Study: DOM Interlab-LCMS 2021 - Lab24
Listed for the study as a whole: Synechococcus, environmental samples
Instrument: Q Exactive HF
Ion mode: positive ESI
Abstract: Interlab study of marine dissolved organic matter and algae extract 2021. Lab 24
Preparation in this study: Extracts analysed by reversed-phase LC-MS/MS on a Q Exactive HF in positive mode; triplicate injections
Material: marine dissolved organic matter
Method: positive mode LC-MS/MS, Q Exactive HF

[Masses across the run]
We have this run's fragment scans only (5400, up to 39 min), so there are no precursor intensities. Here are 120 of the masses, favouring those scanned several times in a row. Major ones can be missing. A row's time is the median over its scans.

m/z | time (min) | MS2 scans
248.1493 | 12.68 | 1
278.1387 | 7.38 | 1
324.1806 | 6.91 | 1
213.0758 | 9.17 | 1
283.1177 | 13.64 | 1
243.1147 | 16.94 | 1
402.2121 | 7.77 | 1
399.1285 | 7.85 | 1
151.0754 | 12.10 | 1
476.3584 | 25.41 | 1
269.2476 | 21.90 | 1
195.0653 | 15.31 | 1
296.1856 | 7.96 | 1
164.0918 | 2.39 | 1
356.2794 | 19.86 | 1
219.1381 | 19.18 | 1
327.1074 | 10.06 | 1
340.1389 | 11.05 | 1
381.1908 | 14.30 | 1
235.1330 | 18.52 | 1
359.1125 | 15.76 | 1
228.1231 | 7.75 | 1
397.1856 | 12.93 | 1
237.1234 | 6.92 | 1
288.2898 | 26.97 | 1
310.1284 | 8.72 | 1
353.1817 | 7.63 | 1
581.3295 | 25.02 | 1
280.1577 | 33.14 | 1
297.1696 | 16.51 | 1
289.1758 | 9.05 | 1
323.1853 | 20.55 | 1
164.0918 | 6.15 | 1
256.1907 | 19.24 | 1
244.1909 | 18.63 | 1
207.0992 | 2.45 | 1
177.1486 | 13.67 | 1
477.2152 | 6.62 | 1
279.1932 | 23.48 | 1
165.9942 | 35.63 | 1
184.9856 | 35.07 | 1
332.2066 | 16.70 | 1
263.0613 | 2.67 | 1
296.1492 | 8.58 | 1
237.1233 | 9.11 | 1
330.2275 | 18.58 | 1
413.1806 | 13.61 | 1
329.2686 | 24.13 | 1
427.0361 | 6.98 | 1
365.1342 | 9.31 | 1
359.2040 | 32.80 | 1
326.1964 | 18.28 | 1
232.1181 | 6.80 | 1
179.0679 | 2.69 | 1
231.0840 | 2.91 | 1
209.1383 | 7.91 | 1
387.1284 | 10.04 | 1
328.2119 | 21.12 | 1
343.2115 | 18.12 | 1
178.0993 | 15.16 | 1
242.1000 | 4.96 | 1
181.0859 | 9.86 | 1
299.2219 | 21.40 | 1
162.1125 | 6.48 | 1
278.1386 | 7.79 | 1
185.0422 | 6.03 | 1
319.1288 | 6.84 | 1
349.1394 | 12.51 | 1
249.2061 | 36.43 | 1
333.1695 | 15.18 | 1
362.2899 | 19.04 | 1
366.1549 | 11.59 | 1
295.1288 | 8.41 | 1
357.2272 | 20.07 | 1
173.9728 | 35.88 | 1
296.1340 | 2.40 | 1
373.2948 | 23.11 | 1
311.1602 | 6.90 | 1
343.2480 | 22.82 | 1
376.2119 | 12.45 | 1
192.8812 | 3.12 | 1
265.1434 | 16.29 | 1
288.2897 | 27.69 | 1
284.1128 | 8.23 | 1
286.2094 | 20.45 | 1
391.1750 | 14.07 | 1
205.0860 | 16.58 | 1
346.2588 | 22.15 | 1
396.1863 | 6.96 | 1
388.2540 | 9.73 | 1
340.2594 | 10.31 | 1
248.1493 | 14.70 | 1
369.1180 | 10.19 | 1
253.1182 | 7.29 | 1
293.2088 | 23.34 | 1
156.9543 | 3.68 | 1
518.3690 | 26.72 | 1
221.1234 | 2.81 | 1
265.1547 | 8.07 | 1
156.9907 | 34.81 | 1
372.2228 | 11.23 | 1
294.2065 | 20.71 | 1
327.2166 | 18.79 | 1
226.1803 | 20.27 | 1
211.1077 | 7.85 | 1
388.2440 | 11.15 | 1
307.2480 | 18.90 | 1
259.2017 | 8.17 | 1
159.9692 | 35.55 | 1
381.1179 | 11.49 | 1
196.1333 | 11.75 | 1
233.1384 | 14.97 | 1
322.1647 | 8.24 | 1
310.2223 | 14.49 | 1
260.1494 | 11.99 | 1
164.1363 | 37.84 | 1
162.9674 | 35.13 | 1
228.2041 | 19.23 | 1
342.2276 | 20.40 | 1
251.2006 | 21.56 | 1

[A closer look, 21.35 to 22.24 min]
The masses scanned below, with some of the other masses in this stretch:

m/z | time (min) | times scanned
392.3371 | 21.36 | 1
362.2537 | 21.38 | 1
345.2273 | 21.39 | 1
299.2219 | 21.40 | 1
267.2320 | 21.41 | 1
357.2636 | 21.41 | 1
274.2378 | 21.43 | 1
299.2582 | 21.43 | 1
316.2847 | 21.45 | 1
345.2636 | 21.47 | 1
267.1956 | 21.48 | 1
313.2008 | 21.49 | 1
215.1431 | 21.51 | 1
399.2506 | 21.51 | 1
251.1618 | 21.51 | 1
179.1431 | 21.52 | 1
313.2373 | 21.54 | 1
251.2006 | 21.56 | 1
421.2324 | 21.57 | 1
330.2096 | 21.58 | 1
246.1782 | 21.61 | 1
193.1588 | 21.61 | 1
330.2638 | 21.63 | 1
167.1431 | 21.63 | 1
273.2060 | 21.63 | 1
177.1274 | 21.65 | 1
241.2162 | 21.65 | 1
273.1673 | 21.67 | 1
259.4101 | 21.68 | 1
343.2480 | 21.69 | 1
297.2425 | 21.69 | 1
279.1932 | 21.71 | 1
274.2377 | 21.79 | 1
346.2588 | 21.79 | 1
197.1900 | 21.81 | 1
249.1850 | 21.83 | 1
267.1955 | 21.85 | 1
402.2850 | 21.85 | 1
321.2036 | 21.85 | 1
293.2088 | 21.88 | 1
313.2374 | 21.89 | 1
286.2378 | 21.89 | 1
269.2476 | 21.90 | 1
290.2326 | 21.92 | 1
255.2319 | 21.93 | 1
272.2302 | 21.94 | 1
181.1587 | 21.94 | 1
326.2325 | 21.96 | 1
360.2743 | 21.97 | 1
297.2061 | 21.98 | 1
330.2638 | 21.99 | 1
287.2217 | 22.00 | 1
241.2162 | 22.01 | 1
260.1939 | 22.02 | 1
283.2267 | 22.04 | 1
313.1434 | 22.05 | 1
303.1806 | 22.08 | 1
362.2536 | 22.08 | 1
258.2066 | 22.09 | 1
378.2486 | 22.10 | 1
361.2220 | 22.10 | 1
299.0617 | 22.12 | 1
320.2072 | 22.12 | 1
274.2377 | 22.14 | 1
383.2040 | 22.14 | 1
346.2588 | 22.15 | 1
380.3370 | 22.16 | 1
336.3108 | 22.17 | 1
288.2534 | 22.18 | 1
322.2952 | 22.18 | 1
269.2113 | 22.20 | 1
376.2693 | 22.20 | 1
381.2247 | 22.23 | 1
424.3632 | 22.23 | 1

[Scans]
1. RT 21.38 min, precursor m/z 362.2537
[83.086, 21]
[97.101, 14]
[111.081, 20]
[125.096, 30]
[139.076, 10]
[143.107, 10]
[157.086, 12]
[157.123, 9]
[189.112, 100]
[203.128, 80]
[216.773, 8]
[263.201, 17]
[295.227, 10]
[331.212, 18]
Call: Composition C18H36NO6+; not identified further.
Assigned peaks: 331.212: C17H31O6+ loss of CH5N | 263.201: C17H27O2+ | 203.128: C10H19O4+ loss of C8H17NO2 | 189.112: C9H17O4+ loss of C9H19NO2 | 157.123: C9H17O2+ | 157.086: C8H13O3+ | 143.107: C8H15O2+ | 139.076: C8H11O2+ | 125.096: C8H13O+ | 111.081: C7H11O+ | 97.101: C7H13+ | 83.086: C6H11+

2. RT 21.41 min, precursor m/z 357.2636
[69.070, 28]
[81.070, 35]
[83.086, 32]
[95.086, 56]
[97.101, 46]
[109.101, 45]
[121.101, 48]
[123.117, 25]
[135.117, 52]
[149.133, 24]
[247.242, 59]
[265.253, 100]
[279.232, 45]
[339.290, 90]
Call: Likely formula C20H36O5 ([M+H]+, ion C20H37O5+).
Assigned peaks: 279.232: C18H31O2+ loss of C2H6O3 | 265.253: C18H33O+ loss of C2H4O4 | 247.242: C18H31+ loss of C2H6O5 | 149.133: C11H17+ | 135.117: C10H15+ | 123.117: C9H15+ | 121.101: C9H13+ | 109.101: C8H13+ | 97.101: C7H13+ | 95.086: C7H11+ | 83.086: C6H11+ | 81.070: C6H9+ | 69.070: C5H9+

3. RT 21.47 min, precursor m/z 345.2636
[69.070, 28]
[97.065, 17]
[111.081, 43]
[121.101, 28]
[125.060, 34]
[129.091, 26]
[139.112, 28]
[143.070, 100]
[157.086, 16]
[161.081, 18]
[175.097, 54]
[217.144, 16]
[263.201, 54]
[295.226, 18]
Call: Likely formula C19H36O5 ([M+H]+, ion C19H37O5+).
Assigned peaks: 295.226: C18H31O3+ | 263.201: C17H27O2+ | 217.144: C11H21O4+ loss of C8H16O | 175.097: C8H15O4+ loss of C11H22O | 161.081: C7H13O4+ loss of C12H24O | 157.086: C8H13O3+ loss of C11H24O2 | 143.070: C7H11O3+ | 139.112: C9H15O+ | 129.091: C7H13O2+ | 125.060: C7H9O2+ | 121.101: C9H13+ | 111.081: C7H11O+ | 97.065: C6H9O+ | 69.070: C5H9+

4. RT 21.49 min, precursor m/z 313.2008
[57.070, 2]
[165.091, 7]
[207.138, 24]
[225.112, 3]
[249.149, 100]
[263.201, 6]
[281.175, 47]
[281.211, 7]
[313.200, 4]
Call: Tentative composition C17H29O5+.
Assigned peaks: 313.200: precursor | 281.175: C16H25O4+ loss of CH4O | 249.149: C15H21O3+ | 207.138: C13H19O2+ loss of C4H10O3 | 165.091: C10H13O2+ loss of C7H16O3

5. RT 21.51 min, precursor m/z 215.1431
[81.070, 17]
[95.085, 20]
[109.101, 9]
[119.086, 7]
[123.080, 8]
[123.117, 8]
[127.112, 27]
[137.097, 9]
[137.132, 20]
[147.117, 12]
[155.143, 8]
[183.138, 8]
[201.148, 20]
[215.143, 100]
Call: Composition C15H19O+; not identified further.
Assigned peaks: 215.143: precursor | 147.117: C11H15+ loss of C4H4O | 137.097: C9H13O+ loss of C6H6 | 127.112: C8H15O+ loss of C7H4 | 123.117: C9H15+ loss of C6H4O | 123.080: C8H11O+ loss of C7H8 | 119.086: C9H11+ loss of C6H8O | 109.101: C8H13+ loss of C7H6O | 95.085: C7H11+ loss of C8H8O | 81.070: C6H9+ loss of C9H10O

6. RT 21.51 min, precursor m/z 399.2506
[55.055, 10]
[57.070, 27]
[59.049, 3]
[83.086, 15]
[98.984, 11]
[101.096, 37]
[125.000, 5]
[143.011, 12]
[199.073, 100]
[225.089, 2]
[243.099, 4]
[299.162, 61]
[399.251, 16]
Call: [M+H]+ of C18H39O7P: Tri(butoxyethyl)phosphate, CCCCOCCOP(=O)(OCCOCCCC)OCCOCCCC.
Assigned peaks: 399.251: precursor | 299.162: C12H28O6P+ (piece *OP(=O)(OCCOCCCC)OCCOCCCC) | 199.073: C6H16O5P+ | 143.011: C2H8O5P+ | 125.000: C2H6O4P+ | 101.096: C6H13O+ (piece *CCOCCCC) | 98.984: H4O4P+ | 83.086: C6H11+ | 57.070: C4H9+ (piece *CCCC) | 55.055: C4H7+
Chance of each structure for C18H39O7P [M+H]+: Tri(butoxyethyl)phosphate, CCCCOCCOP(=O)(OCCOCCCC)OCCOCCCC: 0.97 | none of these: 0.03

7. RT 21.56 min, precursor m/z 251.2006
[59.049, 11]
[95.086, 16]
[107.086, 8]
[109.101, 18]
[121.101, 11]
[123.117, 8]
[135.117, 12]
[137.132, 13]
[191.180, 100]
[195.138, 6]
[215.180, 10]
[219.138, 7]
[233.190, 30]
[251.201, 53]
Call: Likely formula C16H26O2 ([M+H]+, ion C16H27O2+).
Assigned peaks: 251.201: precursor | 233.190: C16H25O+ loss of H2O | 215.180: C16H23+ loss of 2 H2O | 195.138: C12H19O2+ loss of C4H8 | 191.180: C14H23+ loss of C2H4O2 | 137.132: C10H17+ loss of C6H10O2 | 135.117: C10H15+ loss of C6H12O2 | 123.117: C9H15+ loss of C7H12O2 | 121.101: C9H13+ loss of C7H14O2 | 109.101: C8H13+ loss of C8H14O2 | 107.086: C8H11+ loss of C8H16O2 | 95.086: C7H11+ loss of C9H16O2 | 59.049: C3H7O+ loss of C13H20O
Chance of each structure for C16H26O2 [M+H]+: Sclareolide, CC1(C)CCCC2(C)C1CCC1(C)OC(=O)CC12: 0.15 | none of these: 0.85

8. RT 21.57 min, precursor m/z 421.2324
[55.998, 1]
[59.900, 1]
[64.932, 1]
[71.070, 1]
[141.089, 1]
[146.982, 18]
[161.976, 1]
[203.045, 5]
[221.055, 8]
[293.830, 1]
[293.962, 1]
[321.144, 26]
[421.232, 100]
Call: Elutes with scan 6, and the two masses fit one molecule, C18H39O7P, as [M+H]+ there and [M+Na]+ here. So this ion is probably C18H39NaO7P+.
Assigned peaks: 421.232: precursor | 321.144: C12H27NaO6P+ loss of C6H12O | 221.055: C6H15NaO5P+ | 203.045: C6H13NaO4P+ | 146.982: C2H5NaO4P+ | 141.089: C6H14NaO2+
Chance of each structure for C18H39O7P [M+Na]+: Tri(butoxyethyl)phosphate, CCCCOCCOP(=O)(OCCOCCCC)OCCOCCCC: 0.17 | none of these: 0.83

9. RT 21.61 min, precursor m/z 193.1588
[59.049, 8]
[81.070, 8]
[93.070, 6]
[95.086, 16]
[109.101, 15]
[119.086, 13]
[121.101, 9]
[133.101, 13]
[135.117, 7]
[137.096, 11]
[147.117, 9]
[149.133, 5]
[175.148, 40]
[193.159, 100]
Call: Level 3: related to the [M+H-2H2O]+ ion of 12-Hydroxy lauric acid, O=C(O)CCCCCCCCCCCO, with +C (+12.0000 Da). That gives C13H21O+. The link is tentative.
Assigned peaks: 193.159: precursor | 175.148: C13H19+ loss of H2O | 149.133: C11H17+ loss of C2H4O | 147.117: C11H15+ loss of C2H6O | 137.096: C9H13O+ loss of C4H8 | 135.117: C10H15+ loss of C3H6O | 133.101: C10H13+ loss of C3H8O | 121.101: C9H13+ loss of C4H8O | 119.086: C9H11+ loss of C4H10O | 109.101: C8H13+ loss of C5H8O | 95.086: C7H11+ loss of C6H10O | 93.070: C7H9+ loss of C6H12O | 81.070: C6H9+ loss of C7H12O | 59.049: C3H7O+ loss of C10H14

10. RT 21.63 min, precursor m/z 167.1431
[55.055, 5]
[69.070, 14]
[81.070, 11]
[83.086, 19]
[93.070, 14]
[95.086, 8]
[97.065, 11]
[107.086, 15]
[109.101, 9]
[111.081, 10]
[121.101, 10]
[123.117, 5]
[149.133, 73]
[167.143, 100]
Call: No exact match. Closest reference: 12-Hydroxy lauric acid, O=C(O)CCCCCCCCCCCO ([M+H-2H2O]+ 181.1587), shifted by -14.0157 (-CH2). That gives C11H19O+.
Assigned peaks: 167.143: precursor | 149.133: C11H17+ loss of H2O | 123.117: C9H15+ loss of C2H4O | 121.101: C9H13+ loss of C2H6O | 111.081: C7H11O+ loss of C4H8 | 109.101: C8H13+ loss of C3H6O | 107.086: C8H11+ loss of C3H8O | 97.065: C6H9O+ loss of C5H10 | 95.086: C7H11+ loss of C4H8O | 93.070: C7H9+ loss of C4H10O | 83.086: C6H11+ loss of C5H8O | 81.070: C6H9+ loss of C5H10O | 69.070: C5H9+ loss of C6H10O | 55.055: C4H7+ loss of C7H12O

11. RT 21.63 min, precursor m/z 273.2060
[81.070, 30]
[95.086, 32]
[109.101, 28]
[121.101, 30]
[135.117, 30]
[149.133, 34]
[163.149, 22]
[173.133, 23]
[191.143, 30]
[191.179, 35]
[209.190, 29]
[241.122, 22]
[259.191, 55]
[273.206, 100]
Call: Composition C15H29O4+; not identified further. Likely class: Fatty Acyls.
Assigned peaks: 273.206: precursor | 259.191: C14H27O4+ loss of CH2 | 209.190: C14H25O+ loss of CH2O2 + H2O | 191.179: C14H23+ | 191.143: C13H19O+ | 173.133: C13H17+ | 163.149: C12H19+ | 149.133: C11H17+ | 135.117: C10H15+ | 121.101: C9H13+ | 109.101: C8H13+ loss of C7H16O4 | 95.086: C7H11+ loss of C8H18O4 | 81.070: C6H9+ loss of C9H20O4

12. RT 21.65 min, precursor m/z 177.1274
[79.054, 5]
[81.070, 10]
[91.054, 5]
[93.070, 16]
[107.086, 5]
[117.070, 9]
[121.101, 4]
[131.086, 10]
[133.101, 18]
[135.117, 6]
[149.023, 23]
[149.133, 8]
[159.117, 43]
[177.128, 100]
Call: Composition C12H17O+; not identified further.
Assigned peaks: 177.128: precursor | 159.117: C12H15+ loss of H2O | 149.133: C11H17+ loss of CO | 135.117: C10H15+ loss of C2H2O | 133.101: C10H13+ loss of C2H4O | 131.086: C10H11+ loss of C2H6O | 121.101: C9H13+ loss of C3H4O | 117.070: C9H9+ loss of C3H8O | 107.086: C8H11+ loss of C4H6O | 93.070: C7H9+ loss of C5H8O | 91.054: C7H7+ loss of C5H10O | 81.070: C6H9+ loss of C6H8O | 79.054: C6H7+ loss of C6H10O

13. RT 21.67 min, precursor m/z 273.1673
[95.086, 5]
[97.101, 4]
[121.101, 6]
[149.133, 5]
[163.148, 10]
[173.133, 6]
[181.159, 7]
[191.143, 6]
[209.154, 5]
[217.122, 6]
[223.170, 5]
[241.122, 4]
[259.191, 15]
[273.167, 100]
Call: By mass alone: 173.133 C13H17+, 163.148 C12H19+, 149.133 C11H17+, 121.101 C9H13+, 97.101 C7H13+, 95.086 C7H11+. No formula scored well. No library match.

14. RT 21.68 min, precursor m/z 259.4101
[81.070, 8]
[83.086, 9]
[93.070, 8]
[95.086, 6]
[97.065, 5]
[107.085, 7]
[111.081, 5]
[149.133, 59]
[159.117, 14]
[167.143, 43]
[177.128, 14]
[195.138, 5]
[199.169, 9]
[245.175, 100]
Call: No formula scored well. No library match.

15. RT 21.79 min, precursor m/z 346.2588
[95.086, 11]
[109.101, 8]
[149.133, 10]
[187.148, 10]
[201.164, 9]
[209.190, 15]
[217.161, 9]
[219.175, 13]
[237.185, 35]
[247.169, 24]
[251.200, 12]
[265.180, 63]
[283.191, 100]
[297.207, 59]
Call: Likely formula C18H32O5 ([M+NH4]+, ion C18H36NO5+).
Assigned peaks: 297.207: C17H29O4+ | 283.191: C16H27O4+ | 265.180: C16H25O3+ | 251.200: C16H27O2+ | 247.169: C16H23O2+ | 237.185: C15H25O2+ | 219.175: C15H23O+ | 209.190: C14H25O+ loss of C4H11NO4 | 201.164: C15H21+ | 187.148: C14H19+ | 149.133: C11H17+ | 109.101: C8H13+ | 95.086: C7H11+

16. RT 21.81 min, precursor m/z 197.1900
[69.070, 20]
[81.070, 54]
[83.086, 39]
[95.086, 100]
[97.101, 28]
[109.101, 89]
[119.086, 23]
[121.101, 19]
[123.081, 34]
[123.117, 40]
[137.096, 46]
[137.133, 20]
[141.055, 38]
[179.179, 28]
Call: Composition C13H25O+; not identified further.
Assigned peaks: 179.179: C13H23+ loss of H2O | 137.133: C10H17+ loss of C3H8O | 123.117: C9H15+ loss of C4H10O | 109.101: C8H13+ loss of C5H12O | 97.101: C7H13+ loss of C6H12O | 95.086: C7H11+ loss of C6H14O | 83.086: C6H11+ loss of C7H14O | 81.070: C6H9+ loss of C7H16O | 69.070: C5H9+ loss of C8H16O

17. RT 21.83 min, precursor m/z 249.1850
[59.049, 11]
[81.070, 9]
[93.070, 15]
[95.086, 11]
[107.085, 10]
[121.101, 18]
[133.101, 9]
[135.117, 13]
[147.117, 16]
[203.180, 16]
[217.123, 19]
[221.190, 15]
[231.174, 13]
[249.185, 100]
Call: Composition C16H25O2+; not identified further. Possibly formed in the source.
Assigned peaks: 249.185: precursor | 231.174: C16H23O+ loss of H2O | 221.190: C15H25O+ loss of CO | 203.180: C15H23+ loss of CH2O2 | 147.117: C11H15+ loss of C5H10O2 | 135.117: C10H15+ loss of C6H10O2 | 133.101: C10H13+ loss of C6H12O2 | 121.101: C9H13+ loss of C7H12O2 | 107.085: C8H11+ loss of C8H14O2 | 95.086: C7H11+ loss of C9H14O2 | 93.070: C7H9+ loss of C9H16O2 | 81.070: C6H9+ loss of C10H16O2 | 59.049: C3H7O+ loss of C13H18O

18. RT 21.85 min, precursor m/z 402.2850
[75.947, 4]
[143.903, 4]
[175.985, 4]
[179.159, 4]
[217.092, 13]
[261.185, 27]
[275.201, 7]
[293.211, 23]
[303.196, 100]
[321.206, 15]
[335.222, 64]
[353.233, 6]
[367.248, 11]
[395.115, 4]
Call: Likely formula C21H36O6 ([M+NH4]+, ion C21H40NO6+).
Assigned peaks: 367.248: C21H35O5+ loss of H2O + NH3 | 353.233: C20H33O5+ | 335.222: C20H31O4+ | 321.206: C19H29O4+ | 303.196: C19H27O3+ | 293.211: C18H29O3+ | 275.201: C18H27O2+

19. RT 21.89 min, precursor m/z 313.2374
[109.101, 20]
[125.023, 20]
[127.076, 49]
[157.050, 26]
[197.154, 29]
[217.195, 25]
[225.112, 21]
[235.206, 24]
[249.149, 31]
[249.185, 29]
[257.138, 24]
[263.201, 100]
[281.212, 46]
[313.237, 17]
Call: Composition C18H33O4+; not identified further. This ion alone may not settle the call.
Assigned peaks: 313.237: precursor | 281.212: C17H29O3+ loss of CH4O | 263.201: C17H27O2+ | 249.185: C16H25O2+ | 235.206: C16H27O+ loss of C2H6O3 | 217.195: C16H25+ | 197.154: C12H21O2+ loss of C6H12O2 | 157.050: C7H9O4+ loss of C11H24 | 127.076: C7H11O2+ loss of C11H22O2 | 125.023: C6H5O3+ | 109.101: C8H13+

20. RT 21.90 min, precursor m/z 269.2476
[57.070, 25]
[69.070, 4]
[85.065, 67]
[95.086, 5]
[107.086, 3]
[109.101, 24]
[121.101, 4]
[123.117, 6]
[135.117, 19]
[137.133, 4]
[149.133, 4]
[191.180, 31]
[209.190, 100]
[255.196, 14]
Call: Composition C17H33O2+; not identified further.
Assigned peaks: 209.190: C14H25O+ loss of C3H8O | 191.180: C14H23+ | 135.117: C10H15+ | 123.117: C9H15+ loss of C8H18O2 | 109.101: C8H13+ loss of C9H20O2 | 95.086: C7H11+ loss of C10H22O2 | 85.065: C5H9O+ loss of C12H24O | 69.070: C5H9+ | 57.070: C4H9+

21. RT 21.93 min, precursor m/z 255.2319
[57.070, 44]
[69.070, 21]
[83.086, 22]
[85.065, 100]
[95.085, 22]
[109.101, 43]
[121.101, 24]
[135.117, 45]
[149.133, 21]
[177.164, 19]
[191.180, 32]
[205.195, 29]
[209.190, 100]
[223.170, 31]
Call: Composition C16H31O2+; not identified further.
Assigned peaks: 209.190: C14H25O+ loss of C2H6O | 205.195: C15H25+ | 191.180: C14H23+ | 177.164: C13H21+ | 135.117: C10H15+ | 121.101: C9H13+ | 109.101: C8H13+ loss of C8H18O2 | 95.085: C7H11+ loss of C9H20O2 | 85.065: C5H9O+ loss of C11H22O | 83.086: C6H11+ loss of C10H20O2 | 69.070: C5H9+ loss of C11H22O2 | 57.070: C4H9+ loss of C12H22O2

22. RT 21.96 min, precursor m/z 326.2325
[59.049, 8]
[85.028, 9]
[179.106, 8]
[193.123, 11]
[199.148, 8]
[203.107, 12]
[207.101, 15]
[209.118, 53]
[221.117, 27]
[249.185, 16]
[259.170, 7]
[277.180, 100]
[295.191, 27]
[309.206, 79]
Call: Likely formula C18H28O4 ([M+NH4]+, ion C18H32NO4+).
Assigned peaks: 309.206: C18H29O4+ loss of NH3 | 295.191: C17H27O4+ loss of CH5N | 277.180: C17H25O3+ | 259.170: C17H23O2+ | 249.185: C16H25O2+ loss of C2H7NO2 | 209.118: C12H17O3+ loss of C6H15NO | 199.148: C15H19+ | 193.123: C12H17O2+ loss of C6H15NO2 | 179.106: C11H15O2+ loss of C7H17NO2 | 85.028: C4H5O2+ | 59.049: C3H7O+

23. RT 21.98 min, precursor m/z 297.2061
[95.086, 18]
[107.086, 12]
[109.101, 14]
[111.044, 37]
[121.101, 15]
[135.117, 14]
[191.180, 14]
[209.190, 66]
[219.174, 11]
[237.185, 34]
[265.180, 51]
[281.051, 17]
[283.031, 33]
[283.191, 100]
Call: Composition C17H29O4+; not identified further.
Assigned peaks: 283.191: C16H27O4+ loss of CH2 | 265.180: C16H25O3+ loss of CH4O | 237.185: C15H25O2+ loss of C2H4O2 | 219.174: C15H23O+ loss of C2H6O3 | 209.190: C14H25O+ loss of C3H4O3 | 191.180: C14H23+ loss of C3H6O4 | 135.117: C10H15+ loss of C7H14O4 | 121.101: C9H13+ loss of C8H16O4 | 111.044: C6H7O2+ loss of C11H22O2 | 109.101: C8H13+ loss of C9H16O4 | 107.086: C8H11+ loss of C9H18O4 | 95.086: C7H11+

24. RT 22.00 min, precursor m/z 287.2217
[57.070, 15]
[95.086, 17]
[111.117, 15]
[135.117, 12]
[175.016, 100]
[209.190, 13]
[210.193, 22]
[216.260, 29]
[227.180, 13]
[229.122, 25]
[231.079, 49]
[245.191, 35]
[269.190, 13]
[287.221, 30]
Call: Tentative composition C16H31O4+.

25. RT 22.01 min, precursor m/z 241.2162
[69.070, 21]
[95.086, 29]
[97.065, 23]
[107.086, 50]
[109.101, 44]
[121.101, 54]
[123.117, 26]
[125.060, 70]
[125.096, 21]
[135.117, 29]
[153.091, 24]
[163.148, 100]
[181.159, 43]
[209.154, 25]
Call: Likely formula C15H28O2 ([M+H]+, ion C15H29O2+).
Assigned peaks: 181.159: C12H21O+ loss of C3H8O | 163.148: C12H19+ | 125.096: C8H13O+ loss of C7H16O | 123.117: C9H15+ loss of C6H14O2 | 121.101: C9H13+ | 109.101: C8H13+ loss of C7H16O2 | 107.086: C8H11+ | 97.065: C6H9O+ loss of C9H20O | 95.086: C7H11+ loss of C8H18O2 | 69.070: C5H9+ loss of C10H20O2

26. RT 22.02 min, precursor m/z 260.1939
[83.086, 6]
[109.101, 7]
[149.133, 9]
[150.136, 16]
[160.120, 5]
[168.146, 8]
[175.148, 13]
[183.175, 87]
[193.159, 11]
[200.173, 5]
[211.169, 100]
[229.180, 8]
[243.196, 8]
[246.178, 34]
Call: Tentative composition C14H27O4+. The selected precursor is its M+1 isotope peak.

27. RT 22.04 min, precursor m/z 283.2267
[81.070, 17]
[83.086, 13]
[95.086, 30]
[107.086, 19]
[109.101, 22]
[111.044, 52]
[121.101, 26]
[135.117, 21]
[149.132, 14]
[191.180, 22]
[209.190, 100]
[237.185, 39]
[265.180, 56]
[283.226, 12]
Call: Composition C17H31O3+; not identified further.
Assigned peaks: 283.226: precursor | 237.185: C15H25O2+ loss of C2H6O | 209.190: C14H25O+ loss of C3H6O2 | 191.180: C14H23+ loss of C3H8O3 | 149.132: C11H17+ loss of C6H14O3 | 135.117: C10H15+ loss of C7H16O3 | 121.101: C9H13+ loss of C8H18O3 | 111.044: C6H7O2+ loss of C11H24O | 109.101: C8H13+ loss of C9H18O3 | 107.086: C8H11+ loss of C9H20O3 | 95.086: C7H11+ loss of C10H20O3 | 83.086: C6H11+ | 81.070: C6H9+

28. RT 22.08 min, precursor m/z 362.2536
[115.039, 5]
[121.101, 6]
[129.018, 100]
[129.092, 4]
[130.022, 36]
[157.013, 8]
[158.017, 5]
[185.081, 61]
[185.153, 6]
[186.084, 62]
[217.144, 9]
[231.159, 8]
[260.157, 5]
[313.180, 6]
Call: Tentative composition C18H36NO6+. This ion alone may not settle the call.
Assigned peaks: 231.159: C12H23O4+ loss of C6H13NO2 | 217.144: C11H21O4+ loss of C7H15NO2 | 185.153: C11H21O2+ loss of C7H15NO4 | 185.081: C9H13O4+ | 157.013: C6H5O5+ | 129.092: C7H13O2+ | 129.018: C5H5O4+ | 121.101: C9H13+ | 115.039: C5H7O3+

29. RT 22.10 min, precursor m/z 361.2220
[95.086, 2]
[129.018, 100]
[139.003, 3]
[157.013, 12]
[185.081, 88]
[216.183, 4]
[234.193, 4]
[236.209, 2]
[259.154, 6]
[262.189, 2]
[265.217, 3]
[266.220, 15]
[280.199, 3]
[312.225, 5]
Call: Likely Tributyl citrate, CCCCOC(=O)CC(O)(CC(=O)OCCCC)C(=O)OCCCC (C18H32O7, [M+H]+).
Assigned peaks: 259.154: C13H23O5+ loss of C5H10O2 | 185.081: C9H13O4+ loss of C9H20O3 | 157.013: C6H5O5+ | 129.018: C5H5O4+
Chance of each structure for C18H32O7 [M+H]+: Tributyl citrate, CCCCOC(=O)CC(O)(CC(=O)OCCCC)C(=O)OCCCC: 0.79 | tris(2-methylpropyl) 2-hydroxypropane-1,2,3-tricarboxylate, CC(C)COC(=O)CC(O)(CC(=O)OCC(C)C)C(=O)OCC(C)C: 0.05 | none of these: 0.16

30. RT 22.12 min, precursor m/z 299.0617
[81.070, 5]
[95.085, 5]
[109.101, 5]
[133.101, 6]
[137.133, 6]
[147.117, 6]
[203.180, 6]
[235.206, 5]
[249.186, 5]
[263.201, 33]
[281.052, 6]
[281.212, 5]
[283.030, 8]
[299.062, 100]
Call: Mass differences fit H2O to 281.052. By mass alone: 95.085 C7H11+, 81.070 C6H9+. No formula scored well. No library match.

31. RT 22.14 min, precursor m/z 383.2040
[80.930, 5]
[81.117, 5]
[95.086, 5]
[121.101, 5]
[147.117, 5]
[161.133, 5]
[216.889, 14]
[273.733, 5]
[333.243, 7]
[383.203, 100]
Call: Elutes with scan 29, and the two masses fit one molecule, C18H32O7, as [M+H]+ there and [M+Na]+ here. That would make the ion C18H32NaO7+.

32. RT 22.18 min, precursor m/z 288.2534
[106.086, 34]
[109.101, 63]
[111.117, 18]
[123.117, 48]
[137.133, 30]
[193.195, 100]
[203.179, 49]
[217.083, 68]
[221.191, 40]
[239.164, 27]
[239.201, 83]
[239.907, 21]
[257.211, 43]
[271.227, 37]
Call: Composition C16H34NO3+; not identified further.
Assigned peaks: 271.227: C16H31O3+ loss of NH3 | 257.211: C15H29O3+ loss of CH5N | 239.201: C15H27O2+ | 221.191: C15H25O+ | 203.179: C15H23+ | 193.195: C14H25+ | 137.133: C10H17+ | 123.117: C9H15+ | 111.117: C8H15+ loss of C8H19NO3 | 109.101: C8H13+

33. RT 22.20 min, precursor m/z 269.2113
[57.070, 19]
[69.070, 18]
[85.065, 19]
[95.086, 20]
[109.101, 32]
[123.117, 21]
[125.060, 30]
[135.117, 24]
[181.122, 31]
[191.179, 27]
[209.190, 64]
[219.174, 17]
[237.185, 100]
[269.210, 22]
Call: Composition C16H29O3+; not identified further.
Assigned peaks: 269.210: precursor | 237.185: C15H25O2+ loss of CH4O | 219.174: C15H23O+ | 209.190: C14H25O+ loss of C2H4O2 | 191.179: C14H23+ loss of C2H6O3 | 181.122: C11H17O2+ loss of C5H12O | 135.117: C10H15+ loss of C6H14O3 | 125.060: C7H9O2+ loss of C9H20O | 123.117: C9H15+ loss of C7H14O3 | 109.101: C8H13+ loss of C8H16O3 | 95.086: C7H11+ loss of C9H18O3 | 85.065: C5H9O+ loss of C11H20O2 | 69.070: C5H9+ | 57.070: C4H9+

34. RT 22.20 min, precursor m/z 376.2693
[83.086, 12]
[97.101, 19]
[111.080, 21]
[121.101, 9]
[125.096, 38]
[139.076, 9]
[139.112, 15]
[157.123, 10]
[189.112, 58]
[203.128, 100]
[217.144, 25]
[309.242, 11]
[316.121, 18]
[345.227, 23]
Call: Likely formula C19H34O6 ([M+NH4]+, ion C19H38NO6+).
Assigned peaks: 345.227: C18H33O6+ loss of CH5N | 217.144: C11H21O4+ loss of C8H17NO2 | 203.128: C10H19O4+ loss of C9H19NO2 | 189.112: C9H17O4+ loss of C10H21NO2 | 157.123: C9H17O2+ | 139.112: C9H15O+ | 139.076: C8H11O2+ | 125.096: C8H13O+ | 121.101: C9H13+ | 111.080: C7H11O+ | 97.101: C7H13+ | 83.086: C6H11+

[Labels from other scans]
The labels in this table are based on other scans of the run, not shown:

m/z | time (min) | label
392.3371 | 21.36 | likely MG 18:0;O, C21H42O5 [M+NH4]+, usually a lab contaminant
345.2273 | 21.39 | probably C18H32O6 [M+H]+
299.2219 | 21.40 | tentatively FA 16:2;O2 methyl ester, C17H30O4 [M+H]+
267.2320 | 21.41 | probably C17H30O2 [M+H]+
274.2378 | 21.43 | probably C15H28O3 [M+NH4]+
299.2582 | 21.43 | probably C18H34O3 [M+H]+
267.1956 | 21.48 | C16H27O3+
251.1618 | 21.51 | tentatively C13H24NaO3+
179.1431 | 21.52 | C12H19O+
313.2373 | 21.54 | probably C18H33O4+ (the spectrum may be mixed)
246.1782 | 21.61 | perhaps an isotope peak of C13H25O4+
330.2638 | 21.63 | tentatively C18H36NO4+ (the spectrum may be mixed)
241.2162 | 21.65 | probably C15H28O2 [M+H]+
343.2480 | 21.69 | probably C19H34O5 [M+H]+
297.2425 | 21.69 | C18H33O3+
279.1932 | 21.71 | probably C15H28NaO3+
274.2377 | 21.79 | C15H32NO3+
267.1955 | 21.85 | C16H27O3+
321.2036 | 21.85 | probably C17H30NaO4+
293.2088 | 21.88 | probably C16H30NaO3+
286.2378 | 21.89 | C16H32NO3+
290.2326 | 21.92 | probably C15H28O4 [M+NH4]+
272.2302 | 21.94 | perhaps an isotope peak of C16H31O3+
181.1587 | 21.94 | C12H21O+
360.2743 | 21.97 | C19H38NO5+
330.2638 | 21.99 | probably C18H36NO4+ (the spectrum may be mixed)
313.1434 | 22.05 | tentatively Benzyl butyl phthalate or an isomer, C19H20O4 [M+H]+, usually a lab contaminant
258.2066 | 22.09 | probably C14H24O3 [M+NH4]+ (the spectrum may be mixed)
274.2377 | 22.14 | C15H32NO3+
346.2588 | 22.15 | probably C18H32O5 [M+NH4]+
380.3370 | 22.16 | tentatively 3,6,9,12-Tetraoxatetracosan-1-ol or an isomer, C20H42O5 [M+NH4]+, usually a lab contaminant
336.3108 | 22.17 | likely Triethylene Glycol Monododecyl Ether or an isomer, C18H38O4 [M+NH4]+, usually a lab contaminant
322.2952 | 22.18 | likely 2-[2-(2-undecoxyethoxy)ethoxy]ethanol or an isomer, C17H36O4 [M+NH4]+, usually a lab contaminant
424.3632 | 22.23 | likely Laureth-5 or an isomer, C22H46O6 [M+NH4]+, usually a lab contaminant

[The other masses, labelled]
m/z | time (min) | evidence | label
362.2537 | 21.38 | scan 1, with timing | probably [M+NH4]+ of the molecule that gives 345.2273 (C18H32O6)
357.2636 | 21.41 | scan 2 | probably C20H36O5 [M+H]+
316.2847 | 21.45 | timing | probably [M+NH4]+ of the molecule that gives 299.2582 (C18H34O3)
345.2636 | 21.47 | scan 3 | probably C19H36O5 [M+H]+
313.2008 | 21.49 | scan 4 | tentatively C17H29O5+
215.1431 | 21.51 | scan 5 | C15H19O+
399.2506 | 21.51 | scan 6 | Tri(butoxyethyl)phosphate, C18H39O7P [M+H]+, usually a lab contaminant
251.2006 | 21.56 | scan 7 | probably C16H26O2 [M+H]+
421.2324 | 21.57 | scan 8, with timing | probably [M+Na]+ of the molecule that gives 399.2506 (Tri(butoxyethyl)phosphate), usually a lab contaminant
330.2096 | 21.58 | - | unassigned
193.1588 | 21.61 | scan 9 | C13H21O+
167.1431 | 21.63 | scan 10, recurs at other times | C11H19O+ (perhaps background, or a peak's tail)
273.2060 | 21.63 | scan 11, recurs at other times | C15H29O4+ (perhaps background, or a peak's tail)
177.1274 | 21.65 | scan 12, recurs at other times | C12H17O+ (perhaps background, or a peak's tail)
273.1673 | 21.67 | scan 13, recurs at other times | unassigned (perhaps background, or a peak's tail)
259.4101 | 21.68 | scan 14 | unassigned
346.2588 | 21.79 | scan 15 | probably C18H32O5 [M+NH4]+
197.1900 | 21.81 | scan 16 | C13H25O+
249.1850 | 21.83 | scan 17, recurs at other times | C16H25O2+ (perhaps background, or a peak's tail)
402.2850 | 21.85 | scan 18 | probably C21H36O6 [M+NH4]+
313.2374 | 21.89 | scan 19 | probably C18H33O4+
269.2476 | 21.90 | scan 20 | C17H33O2+
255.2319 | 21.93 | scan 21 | C16H31O2+
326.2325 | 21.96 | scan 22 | probably C18H28O4 [M+NH4]+
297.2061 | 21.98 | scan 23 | C17H29O4+
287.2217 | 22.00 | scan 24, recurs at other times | tentatively C16H31O4+ (perhaps background, or a peak's tail)
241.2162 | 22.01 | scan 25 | probably C15H28O2 [M+H]+
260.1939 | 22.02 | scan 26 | perhaps an isotope peak of C14H27O4+
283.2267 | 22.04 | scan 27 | C17H31O3+
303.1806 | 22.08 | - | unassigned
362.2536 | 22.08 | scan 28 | tentatively C18H36NO6+
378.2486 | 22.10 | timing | probably [M+NH4]+ of the molecule that gives 361.2220 (likely Tributyl citrate), usually a lab contaminant
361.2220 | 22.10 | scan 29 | likely Tributyl citrate, C18H32O7 [M+H]+, usually a lab contaminant
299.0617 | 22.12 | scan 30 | unassigned
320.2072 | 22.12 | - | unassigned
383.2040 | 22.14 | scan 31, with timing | probably [M+Na]+ of the molecule that gives 361.2220 (likely Tributyl citrate), usually a lab contaminant
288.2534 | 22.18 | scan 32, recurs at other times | C16H34NO3+ (perhaps background, or a peak's tail)
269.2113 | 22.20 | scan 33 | C16H29O3+
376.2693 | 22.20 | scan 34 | probably C19H34O6 [M+NH4]+
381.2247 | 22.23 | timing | probably [M+Na]+ of the molecule that gives 376.2693 (C19H34O6)

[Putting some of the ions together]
- At 21.39 min, 2 masses probably come from one molecule, C18H32O6: 345.2273 [M+H]+ and 362.2537 [M+NH4]+.
- At 21.43 min, 2 masses probably come from one molecule, C18H34O3: 299.2582 [M+H]+ and 316.2847 [M+NH4]+.
- At 21.51 min, 2 masses probably come from one molecule, Tri(butoxyethyl)phosphate (C18H39O7P), usually a lab contaminant: 399.2506 [M+H]+ and 421.2324 [M+Na]+.
- At 22.10 min, 3 masses probably come from one molecule, likely Tributyl citrate (C18H32O7), usually a lab contaminant: 361.2220 [M+H]+, 383.2040 [M+Na]+ and 378.2486 [M+NH4]+.
- At 22.20 min, 2 masses probably come from one molecule, C19H34O6: 376.2693 [M+NH4]+ and 381.2247 [M+Na]+.